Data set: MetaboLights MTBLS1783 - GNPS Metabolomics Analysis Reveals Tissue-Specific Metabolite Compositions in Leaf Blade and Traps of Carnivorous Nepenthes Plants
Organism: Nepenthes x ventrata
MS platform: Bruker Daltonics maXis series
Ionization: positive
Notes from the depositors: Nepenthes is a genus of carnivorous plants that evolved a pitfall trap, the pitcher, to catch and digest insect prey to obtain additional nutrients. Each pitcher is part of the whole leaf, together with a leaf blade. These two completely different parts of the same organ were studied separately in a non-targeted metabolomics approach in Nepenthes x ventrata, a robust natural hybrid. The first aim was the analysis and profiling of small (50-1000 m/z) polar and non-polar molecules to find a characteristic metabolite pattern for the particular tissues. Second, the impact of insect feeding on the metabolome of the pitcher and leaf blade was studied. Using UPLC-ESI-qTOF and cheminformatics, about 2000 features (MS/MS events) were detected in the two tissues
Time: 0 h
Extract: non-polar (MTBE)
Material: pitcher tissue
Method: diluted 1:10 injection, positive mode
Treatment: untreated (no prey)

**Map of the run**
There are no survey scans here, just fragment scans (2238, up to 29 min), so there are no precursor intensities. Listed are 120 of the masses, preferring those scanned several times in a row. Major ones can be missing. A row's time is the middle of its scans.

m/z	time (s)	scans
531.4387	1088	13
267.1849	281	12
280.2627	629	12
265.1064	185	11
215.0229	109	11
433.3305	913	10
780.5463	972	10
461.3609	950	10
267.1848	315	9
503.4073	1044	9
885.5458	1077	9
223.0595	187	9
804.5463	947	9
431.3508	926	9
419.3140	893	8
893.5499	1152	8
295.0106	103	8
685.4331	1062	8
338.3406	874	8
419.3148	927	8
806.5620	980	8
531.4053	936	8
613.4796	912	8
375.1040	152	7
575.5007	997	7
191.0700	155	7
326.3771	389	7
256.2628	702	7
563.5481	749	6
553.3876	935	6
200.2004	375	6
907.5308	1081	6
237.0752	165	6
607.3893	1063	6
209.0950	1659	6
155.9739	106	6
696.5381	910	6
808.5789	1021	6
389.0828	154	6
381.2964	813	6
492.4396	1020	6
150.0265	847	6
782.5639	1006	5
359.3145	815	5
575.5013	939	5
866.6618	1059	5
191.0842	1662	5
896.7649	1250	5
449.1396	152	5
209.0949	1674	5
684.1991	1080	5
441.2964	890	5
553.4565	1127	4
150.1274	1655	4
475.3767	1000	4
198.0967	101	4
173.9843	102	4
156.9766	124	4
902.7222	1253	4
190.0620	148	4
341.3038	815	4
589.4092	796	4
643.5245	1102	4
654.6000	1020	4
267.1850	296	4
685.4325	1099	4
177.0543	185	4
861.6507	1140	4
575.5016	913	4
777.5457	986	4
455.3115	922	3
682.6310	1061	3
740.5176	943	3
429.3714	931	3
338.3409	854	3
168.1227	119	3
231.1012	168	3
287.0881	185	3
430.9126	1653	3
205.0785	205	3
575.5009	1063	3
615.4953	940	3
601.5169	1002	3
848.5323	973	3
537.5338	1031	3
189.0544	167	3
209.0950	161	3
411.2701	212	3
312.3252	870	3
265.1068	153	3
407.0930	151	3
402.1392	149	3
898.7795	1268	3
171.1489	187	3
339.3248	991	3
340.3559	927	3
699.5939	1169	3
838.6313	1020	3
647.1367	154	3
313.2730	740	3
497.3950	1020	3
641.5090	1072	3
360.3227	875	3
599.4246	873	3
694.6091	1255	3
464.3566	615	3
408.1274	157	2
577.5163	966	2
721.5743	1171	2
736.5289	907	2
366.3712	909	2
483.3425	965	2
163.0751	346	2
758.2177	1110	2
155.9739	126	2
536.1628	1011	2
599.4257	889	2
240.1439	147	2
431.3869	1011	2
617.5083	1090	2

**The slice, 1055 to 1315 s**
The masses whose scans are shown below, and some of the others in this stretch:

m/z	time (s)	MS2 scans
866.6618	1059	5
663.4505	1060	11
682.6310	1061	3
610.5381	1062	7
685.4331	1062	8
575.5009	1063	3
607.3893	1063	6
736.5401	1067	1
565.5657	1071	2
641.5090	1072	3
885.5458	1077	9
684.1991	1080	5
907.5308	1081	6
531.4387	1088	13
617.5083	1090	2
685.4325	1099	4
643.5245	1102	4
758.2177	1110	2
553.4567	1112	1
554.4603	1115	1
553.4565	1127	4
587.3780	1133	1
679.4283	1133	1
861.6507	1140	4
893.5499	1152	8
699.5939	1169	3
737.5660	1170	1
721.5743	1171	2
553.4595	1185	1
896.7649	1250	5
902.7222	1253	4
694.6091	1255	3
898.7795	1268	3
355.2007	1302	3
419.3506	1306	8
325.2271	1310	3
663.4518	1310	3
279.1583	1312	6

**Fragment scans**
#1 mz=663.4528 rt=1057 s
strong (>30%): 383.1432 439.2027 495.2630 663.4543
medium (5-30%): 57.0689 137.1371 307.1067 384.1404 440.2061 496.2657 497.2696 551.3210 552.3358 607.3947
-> Ion C42H64O4P+, likely [M+H]+ of C42H63O4P; structure open. A better scan would help confirm this. Confidence 0.83.
Possible structures for C42H63O4P [M+H]+ (probability): Tris(2,4-di-tert-butylphenyl)phosphate, CC(C)(C)c1ccc(OP(=O)(Oc2ccc(C(C)(C)C)cc2C(C)(C)C)Oc2ccc(C(C)(C)C)cc2C(C)(C)C)c(C(C)(C)C)c1: 0.33; tris(2,6-ditert-butylphenyl) phosphate, CC(C)(C)c1cccc(C(C)(C)C)c1OP(=O)(Oc1c(C(C)(C)C)cccc1C(C)(C)C)Oc1c(C(C)(C)C)cccc1C(C)(C)C: 0.09; tris(2,5-ditert-butylphenyl) phosphate, CC(C)(C)c1ccc(C(C)(C)C)c(OP(=O)(Oc2cc(C(C)(C)C)ccc2C(C)(C)C)Oc2cc(C(C)(C)C)ccc2C(C)(C)C)c1: 0.06; tris(2,3-ditert-butylphenyl) phosphate, CC(C)(C)c1cccc(OP(=O)(Oc2cccc(C(C)(C)C)c2C(C)(C)C)Oc2cccc(C(C)(C)C)c2C(C)(C)C)c1C(C)(C)C: 0.04; other: 0.48
Peaks: 663.4543 precursor; 607.3947 C38H56O4P+ (loss of C4H8); 495.2630 C30H40O4P+; 439.2027 C26H32O4P+; 383.1432 C22H24O4P+; 307.1067 C16H20O4P+; 57.0689 C4H9+

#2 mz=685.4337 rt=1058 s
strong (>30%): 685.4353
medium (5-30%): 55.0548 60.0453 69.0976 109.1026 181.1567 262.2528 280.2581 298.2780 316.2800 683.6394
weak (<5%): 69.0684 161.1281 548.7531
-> The ion is C42H63NaO4P+. This ion alone may not settle the call.

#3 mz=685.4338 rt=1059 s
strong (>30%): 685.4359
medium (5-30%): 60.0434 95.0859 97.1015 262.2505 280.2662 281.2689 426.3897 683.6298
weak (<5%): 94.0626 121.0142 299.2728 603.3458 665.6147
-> The ion is C42H63NaO4P+. This ion alone may not settle the call.

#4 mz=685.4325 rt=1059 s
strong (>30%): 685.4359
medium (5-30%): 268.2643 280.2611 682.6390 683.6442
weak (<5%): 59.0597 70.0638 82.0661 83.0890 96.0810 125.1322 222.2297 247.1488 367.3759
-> By mass alone: 125.1322 C9H17+, 96.0810 C6H10N+, 82.0661 C5H8N+, 70.0638 C4H8N+, 59.0597 C2H7N2+.

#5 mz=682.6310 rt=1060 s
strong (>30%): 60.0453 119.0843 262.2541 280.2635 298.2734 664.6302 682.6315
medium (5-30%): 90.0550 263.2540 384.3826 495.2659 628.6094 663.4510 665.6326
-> Tentatively the lipid Cer 42:1;O4 (C42H83NO5, [M+H]+). Confidence 0.58.
Peaks: 682.6315 precursor; 384.3826 C24H50NO2+; 298.2734 C18H36NO2+; 280.2635 C18H34NO+; 262.2541 C18H32N+; 119.0843 C9H11+; 90.0550 C3H8NO2+; 60.0453 C2H6NO+

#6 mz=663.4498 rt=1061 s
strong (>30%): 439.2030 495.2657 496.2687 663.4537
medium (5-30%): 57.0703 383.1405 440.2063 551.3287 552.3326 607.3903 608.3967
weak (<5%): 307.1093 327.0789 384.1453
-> Level 2: Tris(2,4-di-tert-butylphenyl)phosphate | C42H63O4P | [M+H]+ | CC(C)(C)c1ccc(OP(=O)(Oc2ccc(C(C)(C)C)cc2C(C)(C)C)Oc2ccc(C(C)(C)C)cc2C(C)(C)C)c(C(C)(C)C)c1.
Peaks: 663.4537 precursor; 607.3903 C38H56O4P+ (loss of C4H8); 551.3287 C34H48O4P+; 495.2657 C30H40O4P+; 439.2030 C26H32O4P+; 383.1405 C22H24O4P+

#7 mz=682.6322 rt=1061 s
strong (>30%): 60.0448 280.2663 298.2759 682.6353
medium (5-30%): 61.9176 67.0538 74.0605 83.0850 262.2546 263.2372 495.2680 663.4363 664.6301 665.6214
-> Tentatively the lipid Cer 42:1;O4 (C42H83NO5, [M+H]+).

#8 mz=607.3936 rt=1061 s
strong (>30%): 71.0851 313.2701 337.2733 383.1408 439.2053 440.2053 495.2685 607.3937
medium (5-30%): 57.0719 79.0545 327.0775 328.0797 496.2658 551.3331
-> Ion C38H56O4P+, likely [M+H]+ of C38H55O4P; structure open.

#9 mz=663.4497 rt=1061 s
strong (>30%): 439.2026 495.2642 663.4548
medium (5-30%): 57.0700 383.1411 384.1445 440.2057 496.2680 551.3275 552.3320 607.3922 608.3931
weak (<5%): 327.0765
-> Neutral formula C42H63O4P ([M+H]+); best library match Tris(2,4-di-tert-butylphenyl)phosphate, SMILES CC(C)(C)c1ccc(OP(=O)(Oc2ccc(C(C)(C)C)cc2C(C)(C)C)Oc2ccc(C(C)(C)C)cc2C(C)(C)C)c(C(C)(C)C)c1.
Peaks: 663.4548 precursor; 607.3922 C38H56O4P+ (loss of C4H8); 551.3275 C34H48O4P+; 495.2642 C30H40O4P+; 439.2026 C26H32O4P+; 383.1411 C22H24O4P+; 327.0765 C18H16O4P+

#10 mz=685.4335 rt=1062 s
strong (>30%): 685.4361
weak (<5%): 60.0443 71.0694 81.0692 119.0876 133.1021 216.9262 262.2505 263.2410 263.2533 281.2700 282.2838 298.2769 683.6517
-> The ion is C42H63NaO4P+. This ion alone may not settle the call.

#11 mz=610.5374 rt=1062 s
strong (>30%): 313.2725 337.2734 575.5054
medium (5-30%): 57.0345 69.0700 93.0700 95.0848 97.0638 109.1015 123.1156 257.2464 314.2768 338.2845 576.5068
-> [M+NH4]+ of DG 16:0_18:2, C37H68O5 (rule-based lipid annotation). Chain lengths come from the fragments; sn-positions and double-bond positions are open.
Peaks: 575.5054 C37H67O4+ (loss of H2O + NH3); 337.2734 C21H37O3+; 313.2725 C19H37O3+; 257.2464 C16H33O2+; 123.1156 C9H15+; 109.1015 C8H13+; 97.0638 C6H9O+; 95.0848 C7H11+; 93.0700 C7H9+; 69.0700 C5H9+; 57.0345 C3H5O+

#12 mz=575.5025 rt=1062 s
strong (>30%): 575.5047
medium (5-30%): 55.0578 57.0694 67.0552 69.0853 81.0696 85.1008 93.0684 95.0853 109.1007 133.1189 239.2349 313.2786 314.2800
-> Appears at about the same time as scan 11, and together they fit one molecule, C37H68O5, as [M+NH4]+ there and [M+H-H2O]+ here. So this ion is probably C37H67O4+.
Peaks: 575.5047 precursor; 239.2349 C16H31O+; 109.1007 C8H13+; 95.0853 C7H11+; 93.0684 C7H9+; 85.1008 C6H13+; 81.0696 C6H9+; 67.0552 C5H7+; 57.0694 C4H9+

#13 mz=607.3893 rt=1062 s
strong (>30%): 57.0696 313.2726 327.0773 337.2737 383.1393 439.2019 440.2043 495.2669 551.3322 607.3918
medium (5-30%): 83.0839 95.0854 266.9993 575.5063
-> Ion C38H56O4P+, likely [M+H]+ of C38H55O4P; structure open.

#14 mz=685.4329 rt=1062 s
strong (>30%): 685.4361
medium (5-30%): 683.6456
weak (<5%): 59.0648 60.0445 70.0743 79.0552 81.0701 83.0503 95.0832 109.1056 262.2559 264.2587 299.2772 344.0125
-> The ion is C42H63NaO4P+. This ion alone may not settle the call.

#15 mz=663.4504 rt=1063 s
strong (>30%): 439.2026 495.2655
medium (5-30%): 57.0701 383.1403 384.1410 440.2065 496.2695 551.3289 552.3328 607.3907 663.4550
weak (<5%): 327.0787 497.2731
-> C42H63O4P, seen as [M+H]+. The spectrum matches Tris(2,4-di-tert-butylphenyl)phosphate, CC(C)(C)c1ccc(OP(=O)(Oc2ccc(C(C)(C)C)cc2C(C)(C)C)Oc2ccc(C(C)(C)C)cc2C(C)(C)C)c(C(C)(C)C)c1 (MSI level 2).
Peaks: 663.4550 precursor; 607.3907 C38H56O4P+ (loss of C4H8); 551.3289 C34H48O4P+; 495.2655 C30H40O4P+; 439.2026 C26H32O4P+; 383.1403 C22H24O4P+

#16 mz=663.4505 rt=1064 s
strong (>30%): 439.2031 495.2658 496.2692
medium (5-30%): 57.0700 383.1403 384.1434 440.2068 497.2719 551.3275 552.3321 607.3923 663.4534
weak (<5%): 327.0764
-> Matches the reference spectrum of Tris(2,4-di-tert-butylphenyl)phosphate. Formula C42H63O4P, ion [M+H]+, structure CC(C)(C)c1ccc(OP(=O)(Oc2ccc(C(C)(C)C)cc2C(C)(C)C)Oc2ccc(C(C)(C)C)cc2C(C)(C)C)c(C(C)(C)C)c1. (Organic acids and derivatives / Organic phosphoric acids and derivatives).
Peaks: 663.4534 precursor; 607.3923 C38H56O4P+ (loss of C4H8); 551.3275 C34H48O4P+; 495.2658 C30H40O4P+; 439.2031 C26H32O4P+; 383.1403 C22H24O4P+; 327.0764 C18H16O4P+

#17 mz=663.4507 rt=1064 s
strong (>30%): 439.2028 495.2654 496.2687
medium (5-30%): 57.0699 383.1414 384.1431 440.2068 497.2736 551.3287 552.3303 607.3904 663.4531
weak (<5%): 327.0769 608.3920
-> Putatively Tris(2,4-di-tert-butylphenyl)phosphate (C42H63O4P, [M+H]+): CC(C)(C)c1ccc(OP(=O)(Oc2ccc(C(C)(C)C)cc2C(C)(C)C)Oc2ccc(C(C)(C)C)cc2C(C)(C)C)c(C(C)(C)C)c1.
Peaks: 663.4531 precursor; 607.3904 C38H56O4P+ (loss of C4H8); 551.3287 C34H48O4P+; 495.2654 C30H40O4P+; 439.2028 C26H32O4P+; 383.1414 C22H24O4P+; 327.0769 C18H16O4P+

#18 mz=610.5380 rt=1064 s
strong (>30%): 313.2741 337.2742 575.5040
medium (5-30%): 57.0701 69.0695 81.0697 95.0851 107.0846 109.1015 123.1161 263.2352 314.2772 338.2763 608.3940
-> diacylglycerol; DG 16:0_18:2; C37H68O5; [M+NH4]+. Double-bond positions are not determined.
Peaks: 575.5040 C37H67O4+ (loss of H2O + NH3); 337.2742 C21H37O3+; 313.2741 C19H37O3+; 263.2352 C18H31O+; 123.1161 C9H15+; 109.1015 C8H13+; 107.0846 C8H11+; 95.0851 C7H11+; 81.0697 C6H9+; 69.0695 C5H9+; 57.0701 C4H9+

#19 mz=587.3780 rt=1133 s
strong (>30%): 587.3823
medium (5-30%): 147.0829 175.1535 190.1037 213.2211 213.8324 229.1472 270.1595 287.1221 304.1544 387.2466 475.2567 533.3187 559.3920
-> Unknown.

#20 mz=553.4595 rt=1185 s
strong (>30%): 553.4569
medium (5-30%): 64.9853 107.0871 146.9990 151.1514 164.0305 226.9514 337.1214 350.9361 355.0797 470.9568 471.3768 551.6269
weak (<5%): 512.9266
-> The ion is C35H62NaO3+. This ion alone may not settle the call.

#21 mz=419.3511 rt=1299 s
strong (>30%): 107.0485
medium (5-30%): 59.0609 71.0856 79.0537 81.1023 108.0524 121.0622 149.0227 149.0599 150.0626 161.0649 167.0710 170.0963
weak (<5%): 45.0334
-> Ion C27H47O3+, likely [M+H]+ of C27H46O3; structure open. Confidence 0.94.
Possible structures for C27H46O3 [M+H]+ (probability): octadecyl 3-(4-hydroxyphenyl)propanoate, CCCCCCCCCCCCCCCCCCOC(=O)CCc1ccc(O)cc1: 0.29; other: 0.71
Peaks: 167.0710 C9H11O3+; 149.0599 C9H9O2+; 107.0485 C7H7O+; 79.0537 C6H7+; 71.0856 C5H11+; 45.0334 C2H5O+

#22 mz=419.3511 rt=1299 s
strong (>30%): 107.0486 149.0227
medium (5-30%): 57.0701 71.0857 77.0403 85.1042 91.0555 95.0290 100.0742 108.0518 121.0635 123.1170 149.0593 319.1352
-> Ion C27H47O3+, likely [M+H]+ of C27H46O3; structure open. A better scan would help confirm this. Confidence 0.92.
Possible structures for C27H46O3 [M+H]+ (probability): octadecyl 3-(4-hydroxyphenyl)propanoate, CCCCCCCCCCCCCCCCCCOC(=O)CCc1ccc(O)cc1: 0.30; 3-(4-octadecoxyphenyl)propanoic acid, CCCCCCCCCCCCCCCCCCOc1ccc(CCC(=O)O)cc1: 0.03; other: 0.67
Peaks: 149.0593 C9H9O2+; 123.1170 C9H15+; 121.0635 C8H9O+; 107.0486 C7H7O+; 71.0857 C5H11+; 57.0701 C4H9+

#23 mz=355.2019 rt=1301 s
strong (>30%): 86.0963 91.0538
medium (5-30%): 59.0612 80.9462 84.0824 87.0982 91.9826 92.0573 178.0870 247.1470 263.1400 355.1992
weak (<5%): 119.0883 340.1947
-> Candidate ion formulas, none certain: C21H27N2O3+ 0.32. By mass alone: 91.0538 C7H7+, 86.0963 C5H12N+, 59.0612 C2H7N2+.

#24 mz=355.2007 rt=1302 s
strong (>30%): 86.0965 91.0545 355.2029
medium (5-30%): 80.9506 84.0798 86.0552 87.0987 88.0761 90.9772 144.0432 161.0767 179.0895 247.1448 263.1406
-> Candidate ion formulas, none certain: C21H27N2O3+ 0.62. Top candidate: [M+H]+ of C21H26N2O3. If C21H27N2O3+: fragment formulas: 247.1448 C14H19N2O2+, 144.0432 C9H6NO+, 91.0545 C7H7+, 88.0761 C4H10NO+, 86.0965 C5H12N+, 84.0798 C5H10N+.

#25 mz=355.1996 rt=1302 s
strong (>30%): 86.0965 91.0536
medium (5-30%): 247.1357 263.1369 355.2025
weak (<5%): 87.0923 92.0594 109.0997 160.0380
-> Candidate ion formulas, none certain: C21H27N2O3+ 0.52. Top candidate: [M+H]+ of C21H26N2O3. If C21H27N2O3+: assigned ions: 263.1369 C14H19N2O3+, 160.0380 C9H6NO2+, 109.0997 C8H13+, 91.0536 C7H7+, 87.0923 C4H11N2+, 86.0965 C5H12N+.

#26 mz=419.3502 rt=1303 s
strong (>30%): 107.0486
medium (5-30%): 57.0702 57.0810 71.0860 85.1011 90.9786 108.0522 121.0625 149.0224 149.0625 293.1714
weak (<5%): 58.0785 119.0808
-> Ion C27H47O3+, likely [M+H]+ of C27H46O3; structure open. A better scan would help confirm this. Confidence 0.92.
Possible structures for C27H46O3 [M+H]+ (probability): octadecyl 3-(4-hydroxyphenyl)propanoate, CCCCCCCCCCCCCCCCCCOC(=O)CCc1ccc(O)cc1: 0.30; 3-(4-octadecoxyphenyl)propanoic acid, CCCCCCCCCCCCCCCCCCOc1ccc(CCC(=O)O)cc1: 0.03; other: 0.67
Peaks: 107.0486 C7H7O+; 85.1011 C6H13+; 71.0860 C5H11+; 57.0702 C4H9+

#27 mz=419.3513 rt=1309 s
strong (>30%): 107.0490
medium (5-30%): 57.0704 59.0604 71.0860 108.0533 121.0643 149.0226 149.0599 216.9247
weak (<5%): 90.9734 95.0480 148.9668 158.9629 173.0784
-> Ion C27H47O3+, likely [M+H]+ of C27H46O3; structure open. Confidence 0.94.
Possible structures for C27H46O3 [M+H]+ (probability): octadecyl 3-(4-hydroxyphenyl)propanoate, CCCCCCCCCCCCCCCCCCOC(=O)CCc1ccc(O)cc1: 0.29; other: 0.71
Peaks: 149.0599 C9H9O2+; 121.0643 C8H9O+; 107.0490 C7H7O+; 95.0480 C6H7O+; 71.0860 C5H11+; 57.0704 C4H9+

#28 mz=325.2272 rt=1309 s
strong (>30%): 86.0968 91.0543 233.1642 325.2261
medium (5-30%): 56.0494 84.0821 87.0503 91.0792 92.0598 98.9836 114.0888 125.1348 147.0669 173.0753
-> Likely Denatonium, CC[N+](CC)(CC(=O)Nc1c(C)cccc1C)Cc1ccccc1 (C21H29N2O, [M]+). Confidence 0.87. Likely class: Carboxylic acids and derivatives.
Possible structures for C21H29N2O [M]+ (probability): Denatonium, CC[N+](CC)(CC(=O)Nc1c(C)cccc1C)Cc1ccccc1: 0.87; other: 0.13
Peaks: 325.2261 precursor; 233.1642 C14H21N2O+ (loss of C7H8); 91.0543 C7H7+ benzyl/tropylium; 86.0968 C5H12N+; 56.0494 C3H6N+

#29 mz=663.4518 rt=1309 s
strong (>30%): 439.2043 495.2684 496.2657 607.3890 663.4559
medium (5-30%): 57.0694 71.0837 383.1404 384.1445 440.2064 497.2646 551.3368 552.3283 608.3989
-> Likely Tris(2,4-di-tert-butylphenyl)phosphate, CC(C)(C)c1ccc(OP(=O)(Oc2ccc(C(C)(C)C)cc2C(C)(C)C)Oc2ccc(C(C)(C)C)cc2C(C)(C)C)c(C(C)(C)C)c1 (C42H63O4P, [M+H]+). Confidence 0.76. Likely class: Organic phosphoric acids and derivatives.
Possible structures for C42H63O4P [M+H]+ (probability): Tris(2,4-di-tert-butylphenyl)phosphate, CC(C)(C)c1ccc(OP(=O)(Oc2ccc(C(C)(C)C)cc2C(C)(C)C)Oc2ccc(C(C)(C)C)cc2C(C)(C)C)c(C(C)(C)C)c1: 0.76; other: 0.24
Peaks: 663.4559 precursor; 607.3890 C38H56O4P+ (loss of C4H8); 495.2684 C30H40O4P+; 439.2043 C26H32O4P+; 383.1404 C22H24O4P+; 57.0694 C4H9+ (piece *C(C)(C)C)

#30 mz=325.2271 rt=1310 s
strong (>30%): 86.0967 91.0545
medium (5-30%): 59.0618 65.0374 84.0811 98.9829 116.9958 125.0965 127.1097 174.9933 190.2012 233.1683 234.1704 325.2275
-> Likely Denatonium, CC[N+](CC)(CC(=O)Nc1c(C)cccc1C)Cc1ccccc1 (C21H29N2O, [M]+). Confidence 0.86. Likely class: Carboxylic acids and derivatives.
Possible structures for C21H29N2O [M]+ (probability): Denatonium, CC[N+](CC)(CC(=O)Nc1c(C)cccc1C)Cc1ccccc1: 0.86; other: 0.14
Peaks: 325.2275 precursor; 125.0965 C8H13O+; 91.0545 C7H7+ benzyl/tropylium; 86.0967 C5H12N+; 84.0811 C5H10N+; 65.0374 C5H5+

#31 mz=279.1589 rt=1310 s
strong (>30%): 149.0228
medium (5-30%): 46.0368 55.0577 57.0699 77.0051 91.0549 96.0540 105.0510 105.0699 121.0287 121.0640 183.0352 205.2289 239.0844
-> Ion C16H23O4+, likely [M+H]+ of C16H22O4; structure open. Confidence 0.90. Likely class: Benzene and substituted derivatives.
Possible structures for C16H22O4 [M+H]+ (probability): Dibutyl phthalate, CCCCOC(=O)c1ccccc1C(=O)OCCCC: 0.26; Diisobutyl phthalate, CC(C)COC(=O)c1ccccc1C(=O)OCC(C)C: 0.10; O=C1CCC2(CC1)OOC1(O2)C2CC3CC(C2)CC1C3: 0.07; Butyl isobutyl phthalate, CCCCOC(=O)c1ccccc1C(=O)OCC(C)C: 0.04; other: 0.53
Peaks: 149.0228 C8H5O3+; 121.0640 C8H9O+; 121.0287 C7H5O2+; 105.0699 C8H9+; 91.0549 C7H7+; 57.0699 C4H9+

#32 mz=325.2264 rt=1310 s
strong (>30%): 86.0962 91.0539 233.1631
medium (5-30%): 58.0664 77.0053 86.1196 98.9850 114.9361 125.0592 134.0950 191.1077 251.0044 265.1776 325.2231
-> Likely Denatonium, CC[N+](CC)(CC(=O)Nc1c(C)cccc1C)Cc1ccccc1 (C21H29N2O, [M]+). Confidence 0.86.
Possible structures for C21H29N2O [M]+ (probability): Denatonium, CC[N+](CC)(CC(=O)Nc1c(C)cccc1C)Cc1ccccc1: 0.86; other: 0.14
Peaks: 325.2231 precursor; 233.1631 C14H21N2O+ (loss of C7H8); 134.0950 C9H12N+; 91.0539 C7H7+ benzyl/tropylium; 86.0962 C5H12N+

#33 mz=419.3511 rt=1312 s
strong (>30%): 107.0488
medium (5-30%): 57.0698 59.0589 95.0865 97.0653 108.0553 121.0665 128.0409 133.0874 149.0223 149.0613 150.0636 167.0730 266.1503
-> [M+H]+ of C27H46O3; a weak lead is octadecyl 3-(4-hydroxyphenyl)propanoate, CCCCCCCCCCCCCCCCCCOC(=O)CCc1ccc(O)cc1 or something close to it. A better scan would help confirm this. Confidence 0.68.
Peaks: 107.0488 C7H7O+; 97.0653 C6H9O+; 95.0865 C7H11+; 57.0698 C4H9+

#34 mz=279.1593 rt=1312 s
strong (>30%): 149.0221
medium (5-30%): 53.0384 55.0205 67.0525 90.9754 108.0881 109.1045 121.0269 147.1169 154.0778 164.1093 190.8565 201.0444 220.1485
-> Ion C16H23O4+, likely [M+H]+ of C16H22O4; structure open. Confidence 0.80. Likely class: Benzene and substituted derivatives.
Peaks: 149.0221 C8H5O3+; 147.1169 C11H15+; 121.0269 C7H5O2+; 53.0384 C4H5+

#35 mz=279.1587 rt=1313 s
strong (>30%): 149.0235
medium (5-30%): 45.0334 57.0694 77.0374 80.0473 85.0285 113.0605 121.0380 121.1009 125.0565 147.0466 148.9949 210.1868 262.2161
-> Ion C16H23O4+, likely [M+H]+ of C16H22O4; structure open. Confidence 0.90. Likely class: Benzene and substituted derivatives.
Possible structures for C16H22O4 [M+H]+ (probability): Dibutyl phthalate, CCCCOC(=O)c1ccccc1C(=O)OCCCC: 0.14; Octyl hydrogen phthalate, CCCCCCCCOC(=O)c1ccccc1C(=O)O: 0.04; Diisobutyl phthalate, CC(C)COC(=O)c1ccccc1C(=O)OCC(C)C: 0.04; Butyl isobutyl phthalate, CCCCOC(=O)c1ccccc1C(=O)OCC(C)C: 0.03; other: 0.75
Peaks: 149.0235 C8H5O3+; 121.1009 C9H13+; 113.0605 C6H9O2+; 85.0285 C4H5O2+; 77.0374 C6H5+; 57.0694 C4H9+; 45.0334 C2H5O+

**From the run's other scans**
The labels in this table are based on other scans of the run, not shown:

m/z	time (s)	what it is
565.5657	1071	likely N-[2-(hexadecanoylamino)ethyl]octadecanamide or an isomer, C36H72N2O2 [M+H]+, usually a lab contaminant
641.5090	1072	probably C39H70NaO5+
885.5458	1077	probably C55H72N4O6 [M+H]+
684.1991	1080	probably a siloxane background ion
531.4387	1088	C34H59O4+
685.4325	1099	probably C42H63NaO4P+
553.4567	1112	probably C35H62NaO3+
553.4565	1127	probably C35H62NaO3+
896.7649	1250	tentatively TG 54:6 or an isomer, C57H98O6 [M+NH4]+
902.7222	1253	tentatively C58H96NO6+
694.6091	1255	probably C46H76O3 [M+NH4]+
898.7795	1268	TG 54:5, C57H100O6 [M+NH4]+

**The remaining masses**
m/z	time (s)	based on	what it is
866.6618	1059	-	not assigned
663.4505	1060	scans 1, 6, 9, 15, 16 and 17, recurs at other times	putatively Tris(2,4-di-tert-butylphenyl)phosphate, C42H63O4P [M+H]+, usually a lab contaminant (perhaps background, or a peak's tail)
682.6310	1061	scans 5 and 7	tentatively Cer 42:1;O4, C42H83NO5 [M+H]+
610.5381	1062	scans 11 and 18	DG 16:0_18:2, C37H68O5 [M+NH4]+
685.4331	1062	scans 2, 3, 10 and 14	probably C42H63NaO4P+
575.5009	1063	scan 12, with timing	probably [M+H-H2O]+ of the molecule that gives 610.5381 (DG 16:0_18:2)
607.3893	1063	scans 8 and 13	probably C38H55O4P [M+H]+
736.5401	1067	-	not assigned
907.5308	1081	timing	probably [M+Na]+ of the molecule that gives 885.5458 (C55H72N4O6)
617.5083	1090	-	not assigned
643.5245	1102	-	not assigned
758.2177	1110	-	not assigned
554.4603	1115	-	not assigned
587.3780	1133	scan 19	not assigned
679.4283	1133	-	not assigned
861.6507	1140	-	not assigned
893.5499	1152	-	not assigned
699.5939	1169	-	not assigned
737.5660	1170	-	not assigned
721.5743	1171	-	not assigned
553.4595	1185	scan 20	probably C35H62NaO3+
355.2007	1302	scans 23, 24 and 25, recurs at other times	not assigned (perhaps background, or a peak's tail)
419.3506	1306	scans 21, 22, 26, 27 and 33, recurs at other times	tentatively octadecyl 3-(4-hydroxyphenyl)propanoate or an isomer, C27H46O3 [M+H]+, usually a lab contaminant (perhaps background, or a peak's tail)
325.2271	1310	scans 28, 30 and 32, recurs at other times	likely Denatonium, C21H29N2O [M]+, usually a lab contaminant (perhaps background, or a peak's tail)
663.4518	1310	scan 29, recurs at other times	likely Tris(2,4-di-tert-butylphenyl)phosphate, C42H63O4P [M+H]+, usually a lab contaminant (perhaps background, or a peak's tail)
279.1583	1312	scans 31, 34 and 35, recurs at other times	probably C16H22O4 [M+H]+ (perhaps background, or a peak's tail)

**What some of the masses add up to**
- At 1062 s, 2 masses probably come from one molecule, DG 16:0_18:2 (C37H68O5): 610.5381 [M+NH4]+ and 575.5009 [M+H-H2O]+.
- At 1077 s, 2 masses probably come from one molecule, C55H72N4O6: 885.5458 [M+H]+ and 907.5308 [M+Na]+.